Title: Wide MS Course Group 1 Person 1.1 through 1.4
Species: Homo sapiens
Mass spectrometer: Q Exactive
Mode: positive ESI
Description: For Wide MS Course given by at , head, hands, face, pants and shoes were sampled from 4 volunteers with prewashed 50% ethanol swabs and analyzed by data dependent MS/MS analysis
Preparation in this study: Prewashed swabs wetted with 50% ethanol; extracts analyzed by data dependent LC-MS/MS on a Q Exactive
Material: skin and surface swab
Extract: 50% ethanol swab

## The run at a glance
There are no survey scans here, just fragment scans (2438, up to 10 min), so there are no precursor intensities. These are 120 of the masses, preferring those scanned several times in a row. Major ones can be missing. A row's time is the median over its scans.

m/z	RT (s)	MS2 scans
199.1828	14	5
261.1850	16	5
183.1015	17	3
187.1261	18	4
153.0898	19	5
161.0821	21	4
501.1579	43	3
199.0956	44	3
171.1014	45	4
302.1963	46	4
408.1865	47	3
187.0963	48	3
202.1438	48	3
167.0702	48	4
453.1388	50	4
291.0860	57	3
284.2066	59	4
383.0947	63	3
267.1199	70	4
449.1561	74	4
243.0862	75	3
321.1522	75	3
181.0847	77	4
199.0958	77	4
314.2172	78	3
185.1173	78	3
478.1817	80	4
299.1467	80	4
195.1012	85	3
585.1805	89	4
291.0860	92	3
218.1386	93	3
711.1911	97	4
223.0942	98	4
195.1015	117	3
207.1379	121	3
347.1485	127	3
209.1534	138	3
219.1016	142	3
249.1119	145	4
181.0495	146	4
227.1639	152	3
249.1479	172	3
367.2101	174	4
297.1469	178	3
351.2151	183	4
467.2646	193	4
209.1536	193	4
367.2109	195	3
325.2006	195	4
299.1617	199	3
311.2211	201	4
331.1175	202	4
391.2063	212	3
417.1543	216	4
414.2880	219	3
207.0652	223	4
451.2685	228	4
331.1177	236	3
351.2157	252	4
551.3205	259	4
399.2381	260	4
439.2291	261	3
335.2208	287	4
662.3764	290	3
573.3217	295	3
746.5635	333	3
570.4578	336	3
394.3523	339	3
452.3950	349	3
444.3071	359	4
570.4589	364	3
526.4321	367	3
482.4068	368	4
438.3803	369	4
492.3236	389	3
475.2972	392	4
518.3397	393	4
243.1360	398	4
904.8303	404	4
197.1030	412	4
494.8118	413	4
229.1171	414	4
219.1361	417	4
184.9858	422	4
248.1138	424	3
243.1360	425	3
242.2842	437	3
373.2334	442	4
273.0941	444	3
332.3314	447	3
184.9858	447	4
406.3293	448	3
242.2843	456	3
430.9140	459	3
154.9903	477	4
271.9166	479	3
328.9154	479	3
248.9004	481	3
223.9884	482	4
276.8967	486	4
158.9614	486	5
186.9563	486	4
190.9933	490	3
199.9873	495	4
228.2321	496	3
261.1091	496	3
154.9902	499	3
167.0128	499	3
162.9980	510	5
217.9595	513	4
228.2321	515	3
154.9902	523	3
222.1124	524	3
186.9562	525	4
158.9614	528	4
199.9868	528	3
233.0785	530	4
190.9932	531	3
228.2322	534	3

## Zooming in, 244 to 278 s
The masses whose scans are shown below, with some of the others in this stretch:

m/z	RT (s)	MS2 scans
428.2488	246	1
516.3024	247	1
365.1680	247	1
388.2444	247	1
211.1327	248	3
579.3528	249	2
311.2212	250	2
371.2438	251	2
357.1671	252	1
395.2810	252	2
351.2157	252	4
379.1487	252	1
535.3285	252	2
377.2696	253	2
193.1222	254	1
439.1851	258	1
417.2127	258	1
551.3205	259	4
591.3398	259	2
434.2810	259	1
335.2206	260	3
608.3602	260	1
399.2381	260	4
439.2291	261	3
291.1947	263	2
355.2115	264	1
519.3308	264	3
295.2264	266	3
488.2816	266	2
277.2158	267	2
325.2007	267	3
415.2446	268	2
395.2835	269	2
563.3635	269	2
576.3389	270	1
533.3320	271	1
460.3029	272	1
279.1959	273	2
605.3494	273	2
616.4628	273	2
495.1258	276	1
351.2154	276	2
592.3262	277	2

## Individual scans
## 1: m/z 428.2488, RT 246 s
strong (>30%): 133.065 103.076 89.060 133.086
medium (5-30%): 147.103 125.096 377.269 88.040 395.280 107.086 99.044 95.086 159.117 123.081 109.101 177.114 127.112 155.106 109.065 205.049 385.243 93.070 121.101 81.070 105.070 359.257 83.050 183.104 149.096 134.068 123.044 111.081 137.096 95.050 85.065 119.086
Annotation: Candidate ion formulas, none certain: C18H38NO10+, score 0.73. If C18H38NO10+: assigned ions: 385.243 C17H37O9+, 205.049 C11H9O4+, 159.117 C12H15+, 155.106 C9H15O2+, 149.096 C10H13O+, 137.096 C9H13O+, 133.086 C6H13O3+, 133.065 C9H9O+, 127.112 C8H15O+, 123.044 C7H7O2+, 121.101 C9H13+, 119.086 C9H11+, 111.081 C7H11O+, 109.101 C8H13+, 109.065 C7H9O+, 107.086 C8H11+, 105.070 C8H9+, 103.076 C5H11O2+, 99.044 C5H7O2+, 95.086 C7H11+, 95.050 C6H7O+, 93.070 C7H9+, 89.060 C4H9O2+, 85.065 C5H9O+, 83.050 C5H7O+, 81.070 C6H9+.

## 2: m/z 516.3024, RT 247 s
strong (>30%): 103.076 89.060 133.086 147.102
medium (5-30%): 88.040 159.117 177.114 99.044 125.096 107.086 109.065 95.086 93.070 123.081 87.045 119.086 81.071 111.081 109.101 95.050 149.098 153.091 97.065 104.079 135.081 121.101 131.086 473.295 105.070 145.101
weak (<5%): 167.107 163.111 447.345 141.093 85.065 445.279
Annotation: Best ion formula, uncertain: C22H46NO12+. The call may need more than this one scan. Estimated probability 0.59.
Peak formulas, by exact mass:
81.071 = C6H9+
85.065 = C5H9O+
87.045 = C4H7O2+
89.060 = C4H9O2+
93.070 = C7H9+
95.050 = C6H7O+
95.086 = C7H11+
97.065 = C6H9O+
99.044 = C5H7O2+
103.076 = C5H11O2+
105.070 = C8H9+
107.086 = C8H11+
109.065 = C7H9O+
109.101 = C8H13+
111.081 = C7H11O+
119.086 = C9H11+
121.101 = C9H13+
131.086 = C10H11+
133.086 = C6H13O3+
145.101 = C11H13+
147.102 = C7H15O3+
153.091 = C9H13O2+
159.117 = C12H15+
163.111 = C11H15O+
167.107 = C10H15O2+
177.114 = C11H15NO+•
473.295 = C21H45O11+

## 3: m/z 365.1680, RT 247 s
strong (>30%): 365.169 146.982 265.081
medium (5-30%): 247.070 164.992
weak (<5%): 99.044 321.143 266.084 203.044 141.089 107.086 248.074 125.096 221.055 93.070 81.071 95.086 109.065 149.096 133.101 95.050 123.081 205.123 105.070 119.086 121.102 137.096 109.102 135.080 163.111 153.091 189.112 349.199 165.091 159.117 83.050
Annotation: [M+Na]+ of C14H31O7P; best candidate, uncertain: bis(2-butoxyethyl) 2-hydroxyethyl phosphate, CCCCOCCOP(=O)(OCCO)OCCOCCCC. Estimated probability 0.50. Likely class: Organic phosphoric acids and derivatives. This ion alone may not settle the call.
Peak formulas, by exact mass:
81.071 = C6H9+
93.070 = C7H9+
95.050 = C6H7O+
95.086 = C7H11+
99.044 = C5H7O2+
105.070 = C8H9+
107.086 = C8H11+
109.065 = C7H9O+
119.086 = C9H11+
133.101 = C10H13+
141.089 = C6H14NaO2+
146.982 = C2H5NaO4P+
149.096 = C10H13O+
164.992 = C2H7NaO5P+
203.044 = C6H13NaO4P+
205.123 = C13H17O2+
221.055 = C6H15NaO5P+
247.070 = C8H17NaO5P+
265.081 = C8H19NaO6P+
321.143 = C12H27NaO6P+
365.169 = precursor

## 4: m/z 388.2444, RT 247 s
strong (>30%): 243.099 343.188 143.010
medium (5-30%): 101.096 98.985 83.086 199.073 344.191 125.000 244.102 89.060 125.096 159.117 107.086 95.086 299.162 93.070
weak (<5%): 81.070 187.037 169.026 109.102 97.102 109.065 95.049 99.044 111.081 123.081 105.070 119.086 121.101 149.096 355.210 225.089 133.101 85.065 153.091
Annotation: Likely formula C16H35O7P ([M+NH4]+, ion C16H39NO7P+). Estimated probability 0.76.
Peak formulas, by exact mass:
81.070 = C6H9+
83.086 = C6H11+
89.060 = C4H9O2+
93.070 = C7H9+
95.086 = C7H11+
98.985 = H4O4P+
101.096 = C6H13O+
107.086 = C8H11+
125.000 = C2H6O4P+
143.010 = C2H8O5P+
159.117 = C12H15+
169.026 = C4H10O5P+
187.037 = C4H12O6P+
199.073 = C6H16O5P+
243.099 = C8H20O6P+
299.162 = C12H28O6P+
343.188 = C14H32O7P+

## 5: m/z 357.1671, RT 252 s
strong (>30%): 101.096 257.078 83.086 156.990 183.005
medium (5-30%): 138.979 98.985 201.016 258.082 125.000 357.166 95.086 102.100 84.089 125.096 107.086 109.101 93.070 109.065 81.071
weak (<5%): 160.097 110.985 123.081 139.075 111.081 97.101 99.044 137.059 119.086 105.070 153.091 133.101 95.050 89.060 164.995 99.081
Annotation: Likely formula C14H29O8P ([M+H]+, ion C14H30O8P+). Estimated probability 0.82.
Peak formulas, by exact mass:
81.071 = C6H9+
83.086 = C6H11+
93.070 = C7H9+
95.086 = C7H11+
98.985 = H4O4P+
101.096 = C6H13O+
107.086 = C8H11+
109.065 = C7H9O+
109.101 = C8H13+
110.985 = CH4O4P+
125.000 = C2H6O4P+
138.979 = C2H4O5P+
139.075 = C8H11O2+
156.990 = C2H6O6P+
183.005 = C4H8O6P+
201.016 = C4H10O7P+
257.078 = C8H18O7P+
357.166 = precursor

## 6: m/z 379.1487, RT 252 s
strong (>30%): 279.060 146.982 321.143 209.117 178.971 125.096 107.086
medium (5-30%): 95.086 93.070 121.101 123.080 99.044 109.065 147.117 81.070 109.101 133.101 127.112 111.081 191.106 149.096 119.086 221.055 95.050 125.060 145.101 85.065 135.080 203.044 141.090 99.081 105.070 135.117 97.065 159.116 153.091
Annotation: Appears at about the same time as scan 5, and together they fit one molecule, C14H29O8P, as [M+H]+ there and [M+Na]+ here. From this scan alone: Fragments with one fitting formula: 159.116 C12H15+, 149.096 C10H13O+, 147.117 C11H15+, 145.101 C11H13+, 135.117 C10H15+, 133.101 C10H13+, 125.060 C7H9O2+, 121.101 C9H13+, 119.086 C9H11+, 111.081 C7H11O+, 109.101 C8H13+, 109.065 C7H9O+, 107.086 C8H11+, 105.070 C8H9+, 99.081 C6H11O+, 99.044 C5H7O2+, 97.065 C6H9O+, 95.086 C7H11+, 95.050 C6H7O+, 93.070 C7H9+, 85.065 C5H9O+, 81.070 C6H9+.

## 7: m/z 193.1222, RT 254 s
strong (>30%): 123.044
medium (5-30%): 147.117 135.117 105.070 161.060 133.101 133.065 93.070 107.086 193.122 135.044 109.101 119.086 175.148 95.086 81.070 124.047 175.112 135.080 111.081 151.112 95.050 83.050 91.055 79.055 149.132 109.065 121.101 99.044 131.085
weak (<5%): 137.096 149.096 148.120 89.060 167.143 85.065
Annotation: Likely formula C12H16O2 ([M+H]+, ion C12H17O2+). Estimated probability 0.74.
Peak formulas, by exact mass:
79.055 = C6H7+
81.070 = C6H9+
83.050 = C5H7O+
91.055 = C7H7+
93.070 = C7H9+
95.050 = C6H7O+
95.086 = C7H11+
99.044 = C5H7O2+
105.070 = C8H9+
107.086 = C8H11+
109.065 = C7H9O+
109.101 = C8H13+
111.081 = C7H11O+
119.086 = C9H11+
121.101 = C9H13+
123.044 = C7H7O2+
131.085 = C10H11+
133.065 = C9H9O+
133.101 = C10H13+
135.044 = C8H7O2+
135.117 = C10H15+
137.096 = C9H13O+
147.117 = C11H15+
149.096 = C10H13O+
149.132 = C11H17+
151.112 = C10H15O+
175.112 = C12H15O+
193.122 = precursor

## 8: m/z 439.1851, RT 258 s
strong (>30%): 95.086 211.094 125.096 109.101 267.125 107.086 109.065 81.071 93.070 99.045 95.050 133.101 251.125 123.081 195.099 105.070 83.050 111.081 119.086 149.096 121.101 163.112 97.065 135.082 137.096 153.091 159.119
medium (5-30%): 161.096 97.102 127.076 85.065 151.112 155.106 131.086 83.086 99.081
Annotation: Fragments with one fitting formula: 133.101 C10H13+, 131.086 C10H11+, 127.076 C7H11O2+, 121.101 C9H13+, 119.086 C9H11+, 111.081 C7H11O+, 109.101 C8H13+, 109.065 C7H9O+, 107.086 C8H11+, 105.070 C8H9+, 99.081 C6H11O+, 99.045 C5H7O2+, 97.102 C7H13+, 97.065 C6H9O+, 95.086 C7H11+, 95.050 C6H7O+, 93.070 C7H9+, 85.065 C5H9O+, 83.086 C6H11+, 83.050 C5H7O+, 81.071 C6H9+.

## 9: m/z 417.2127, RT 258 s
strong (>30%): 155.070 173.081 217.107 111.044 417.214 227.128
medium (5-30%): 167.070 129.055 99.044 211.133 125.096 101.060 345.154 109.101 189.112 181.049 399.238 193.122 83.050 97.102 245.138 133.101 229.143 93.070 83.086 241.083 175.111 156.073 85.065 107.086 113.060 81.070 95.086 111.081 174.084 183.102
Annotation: Fragments with one fitting formula: 133.101 C10H13+, 129.055 C6H9O3+, 113.060 C6H9O2+, 111.081 C7H11O+, 111.044 C6H7O2+, 109.101 C8H13+, 107.086 C8H11+, 101.060 C5H9O2+, 99.044 C5H7O2+, 97.102 C7H13+, 95.086 C7H11+, 93.070 C7H9+, 85.065 C5H9O+, 83.086 C6H11+, 83.050 C5H7O+, 81.070 C6H9+. Candidate ion formulas, none certain: C20H33O9+, score 0.37.

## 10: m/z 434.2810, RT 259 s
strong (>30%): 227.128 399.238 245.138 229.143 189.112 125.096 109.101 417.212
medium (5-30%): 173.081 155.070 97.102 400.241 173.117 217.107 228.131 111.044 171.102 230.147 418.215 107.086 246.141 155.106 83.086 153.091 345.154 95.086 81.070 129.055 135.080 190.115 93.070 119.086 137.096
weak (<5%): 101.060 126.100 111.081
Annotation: Fragments with one fitting formula: 129.055 C6H9O3+, 119.086 C9H11+, 111.044 C6H7O2+, 109.101 C8H13+, 107.086 C8H11+, 97.102 C7H13+, 95.086 C7H11+, 93.070 C7H9+, 83.086 C6H11+, 81.070 C6H9+.

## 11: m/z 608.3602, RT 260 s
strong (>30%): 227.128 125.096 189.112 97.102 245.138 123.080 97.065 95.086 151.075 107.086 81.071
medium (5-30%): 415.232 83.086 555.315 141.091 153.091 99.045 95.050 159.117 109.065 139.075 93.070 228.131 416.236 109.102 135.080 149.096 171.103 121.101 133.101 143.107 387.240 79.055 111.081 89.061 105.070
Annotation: Best ion formula, uncertain: C29H54NO12+.
Peak formulas, by exact mass:
79.055 = C6H7+
81.071 = C6H9+
83.086 = C6H11+
93.070 = C7H9+
95.050 = C6H7O+
95.086 = C7H11+
97.065 = C6H9O+
97.102 = C7H13+
99.045 = C5H7O2+
105.070 = C8H9+
107.086 = C8H11+
109.065 = C7H9O+
109.102 = C8H13+
111.081 = C7H11O+
121.101 = C9H13+
133.101 = C10H13+
139.075 = C8H11O2+
141.091 = C8H13O2+
143.107 = C8H15O2+
149.096 = C10H13O+
151.075 = C9H11O2+
153.091 = C9H13O2+
159.117 = C12H15+
171.103 = C12H13N+•
189.112 = C9H17O4+
227.128 = C12H19O4+
245.138 = C12H21O5+
415.232 = C21H35O8+
555.315 = C29H47O10+

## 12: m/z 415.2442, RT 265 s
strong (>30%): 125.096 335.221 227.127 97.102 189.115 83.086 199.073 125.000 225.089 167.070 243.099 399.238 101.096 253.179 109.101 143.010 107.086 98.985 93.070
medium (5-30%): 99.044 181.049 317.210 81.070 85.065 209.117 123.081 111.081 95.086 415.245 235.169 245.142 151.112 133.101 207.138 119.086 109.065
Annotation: [M+H]+ of C18H39O8P; best candidate, uncertain: bis(2-butoxyethyl) 2-(3-hydroxybutoxy)ethyl phosphate, CCCCOCCOP(=O)(OCCOCCCC)OCCOCCC(C)O. Estimated probability 0.52. Likely class: Organic phosphoric acids and derivatives. This scan alone may not settle the call.
Structure candidates for C18H39O8P [M+H]+, most likely first:
0.52 bis(2-butoxyethyl) 2-(3-hydroxybutoxy)ethyl phosphate, CCCCOCCOP(=O)(OCCOCCCC)OCCOCCC(C)O
0.09 bis(2-butoxyethyl) 2-(4-hydroxybutoxy)ethyl phosphate, CCCCOCCOP(=O)(OCCOCCCC)OCCOCCCCO
0.04 bis(2-butoxyethyl) 2-(1-hydroxybutoxy)ethyl phosphate, CCCCOCCOP(=O)(OCCOCCCC)OCCOC(O)CCC
0.04 bis(2-butoxyethyl) 2-(2-hydroxybutoxy)ethyl phosphate, CCCCOCCOP(=O)(OCCOCCCC)OCCOCC(O)CC (in silico)
0.31 something else
Peak formulas, by exact mass:
81.070 = C6H9+
83.086 = C6H11+
85.065 = C5H9O+
93.070 = C7H9+
95.086 = C7H11+
97.102 = C7H13+
98.985 = H4O4P+
99.044 = C5H7O2+
101.096 = C6H13O+
107.086 = C8H11+
109.065 = C7H9O+
109.101 = C8H13+
111.081 = C7H11O+
119.086 = C9H11+
125.000 = C2H6O4P+
133.101 = C10H13+
143.010 = C2H8O5P+
151.112 = C10H15O+
167.070 = C9H11O3+
181.049 = C9H9O4+
199.073 = C6H16O5P+
207.138 = C13H19O2+
209.117 = C12H17O3+
225.089 = C8H18O5P+
227.127 = C12H19O4+
235.169 = C15H23O2+
243.099 = C8H20O6P+
253.179 = C15H25O3+
415.245 = precursor

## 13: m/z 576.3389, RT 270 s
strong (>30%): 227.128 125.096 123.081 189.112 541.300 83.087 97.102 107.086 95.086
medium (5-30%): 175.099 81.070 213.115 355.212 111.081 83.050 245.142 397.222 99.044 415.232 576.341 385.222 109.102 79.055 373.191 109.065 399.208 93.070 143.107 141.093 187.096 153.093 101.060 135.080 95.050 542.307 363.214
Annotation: Best ion formula, uncertain: C28H50NO11+. Estimated probability 0.56.
Peak formulas, by exact mass:
79.055 = C6H7+
81.070 = C6H9+
83.050 = C5H7O+
93.070 = C7H9+
95.050 = C6H7O+
95.086 = C7H11+
97.102 = C7H13+
99.044 = C5H7O2+
101.060 = C5H9O2+
107.086 = C8H11+
109.065 = C7H9O+
109.102 = C8H13+
111.081 = C7H11O+
143.107 = C8H15O2+
175.099 = C11H13NO+•
187.096 = C9H15O4+
189.112 = C9H17O4+
213.115 = C14H15NO+•
227.128 = C12H19O4+
245.142 = C15H19NO2+•
355.212 = C19H31O6+
385.222 = C20H33O7+
397.222 = C21H33O7+
415.232 = C21H35O8+
541.300 = C28H45O10+
542.307 = C28H46O10+•
576.341 = precursor

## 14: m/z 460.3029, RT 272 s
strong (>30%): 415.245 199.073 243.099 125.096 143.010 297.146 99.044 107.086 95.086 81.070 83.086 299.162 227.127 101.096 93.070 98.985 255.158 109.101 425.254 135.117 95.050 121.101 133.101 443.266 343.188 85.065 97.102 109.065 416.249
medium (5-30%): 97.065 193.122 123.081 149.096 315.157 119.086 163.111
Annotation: Best ion formula, uncertain: C20H47NO8P+. This scan alone may not settle the call. Estimated probability 0.77.
Peak formulas, by exact mass:
81.070 = C6H9+
83.086 = C6H11+
85.065 = C5H9O+
93.070 = C7H9+
95.050 = C6H7O+
95.086 = C7H11+
97.065 = C6H9O+
97.102 = C7H13+
98.985 = H4O4P+
99.044 = C5H7O2+
101.096 = C6H13O+
107.086 = C8H11+
109.065 = C7H9O+
109.101 = C8H13+
119.086 = C9H11+
121.101 = C9H13+
133.101 = C10H13+
135.117 = C10H15+
143.010 = C2H8O5P+
149.096 = C10H13O+
163.111 = C11H15O+
193.122 = C12H17O2+
199.073 = C6H16O5P+
227.127 = C12H19O4+
243.099 = C8H20O6P+
299.162 = C12H28O6P+
315.157 = C12H28O7P+
343.188 = C14H32O7P+
415.245 = C18H40O8P+

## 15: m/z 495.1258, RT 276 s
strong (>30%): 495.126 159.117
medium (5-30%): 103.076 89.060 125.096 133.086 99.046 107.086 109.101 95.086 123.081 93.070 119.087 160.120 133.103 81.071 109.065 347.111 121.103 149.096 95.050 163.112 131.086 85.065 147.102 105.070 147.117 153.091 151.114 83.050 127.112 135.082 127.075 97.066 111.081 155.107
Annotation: Fragments with one fitting formula: 159.117 C12H15+, 147.117 C11H15+, 147.102 C7H15O3+, 133.086 C6H13O3+, 131.086 C10H11+, 127.075 C7H11O2+, 111.081 C7H11O+, 109.101 C8H13+, 109.065 C7H9O+, 107.086 C8H11+, 105.070 C8H9+, 103.076 C5H11O2+, 95.086 C7H11+, 95.050 C6H7O+, 93.070 C7H9+, 89.060 C4H9O2+, 85.065 C5H9O+, 83.050 C5H7O+, 81.071 C6H9+. Commonly read as 133.086 (polyethylene glycol unit), 89.060 (polyethylene glycol unit), though other structures fit.

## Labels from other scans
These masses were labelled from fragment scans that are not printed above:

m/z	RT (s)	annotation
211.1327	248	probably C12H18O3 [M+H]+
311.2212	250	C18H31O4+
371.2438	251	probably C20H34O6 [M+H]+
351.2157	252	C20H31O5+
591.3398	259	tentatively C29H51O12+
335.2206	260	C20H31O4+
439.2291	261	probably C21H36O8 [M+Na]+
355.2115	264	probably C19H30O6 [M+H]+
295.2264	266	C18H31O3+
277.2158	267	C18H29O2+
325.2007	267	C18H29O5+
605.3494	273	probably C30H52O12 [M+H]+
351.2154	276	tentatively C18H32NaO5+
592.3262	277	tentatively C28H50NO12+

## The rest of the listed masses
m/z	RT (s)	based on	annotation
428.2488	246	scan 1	not assigned
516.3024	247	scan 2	tentatively C22H46NO12+
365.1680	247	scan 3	tentatively bis(2-butoxyethyl) 2-hydroxyethyl phosphate, C14H31O7P [M+Na]+, usually a lab contaminant
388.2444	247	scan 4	probably C16H35O7P [M+NH4]+
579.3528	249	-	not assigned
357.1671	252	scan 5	probably C14H29O8P [M+H]+
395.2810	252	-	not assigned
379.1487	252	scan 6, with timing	probably [M+Na]+ of the molecule that gives 357.1671 (C14H29O8P)
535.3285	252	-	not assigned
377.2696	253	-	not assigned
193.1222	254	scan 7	probably C12H16O2 [M+H]+
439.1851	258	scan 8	not assigned
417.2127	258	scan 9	not assigned
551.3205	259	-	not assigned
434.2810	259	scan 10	not assigned
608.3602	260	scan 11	tentatively C29H54NO12+
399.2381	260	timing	probably [M+H-H2O]+ of the molecule that gives 439.2291 (C21H36O8)
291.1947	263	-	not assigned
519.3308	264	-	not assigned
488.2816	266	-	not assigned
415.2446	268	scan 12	tentatively bis(2-butoxyethyl) 2-(3-hydroxybutoxy)ethyl phosphate, C18H39O8P [M+H]+, usually a lab contaminant
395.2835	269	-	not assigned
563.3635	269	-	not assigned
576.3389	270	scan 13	tentatively C28H50NO11+
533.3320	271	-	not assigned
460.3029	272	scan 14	tentatively C20H47NO8P+
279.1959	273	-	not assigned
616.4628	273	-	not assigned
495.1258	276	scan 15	not assigned

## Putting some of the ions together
- At 252 s, 2 masses probably come from one molecule, C14H29O8P: 357.1671 [M+H]+ and 379.1487 [M+Na]+.
- At 261 s, 2 masses probably come from one molecule, C21H36O8: 439.2291 [M+Na]+ and 399.2381 [M+H-H2O]+.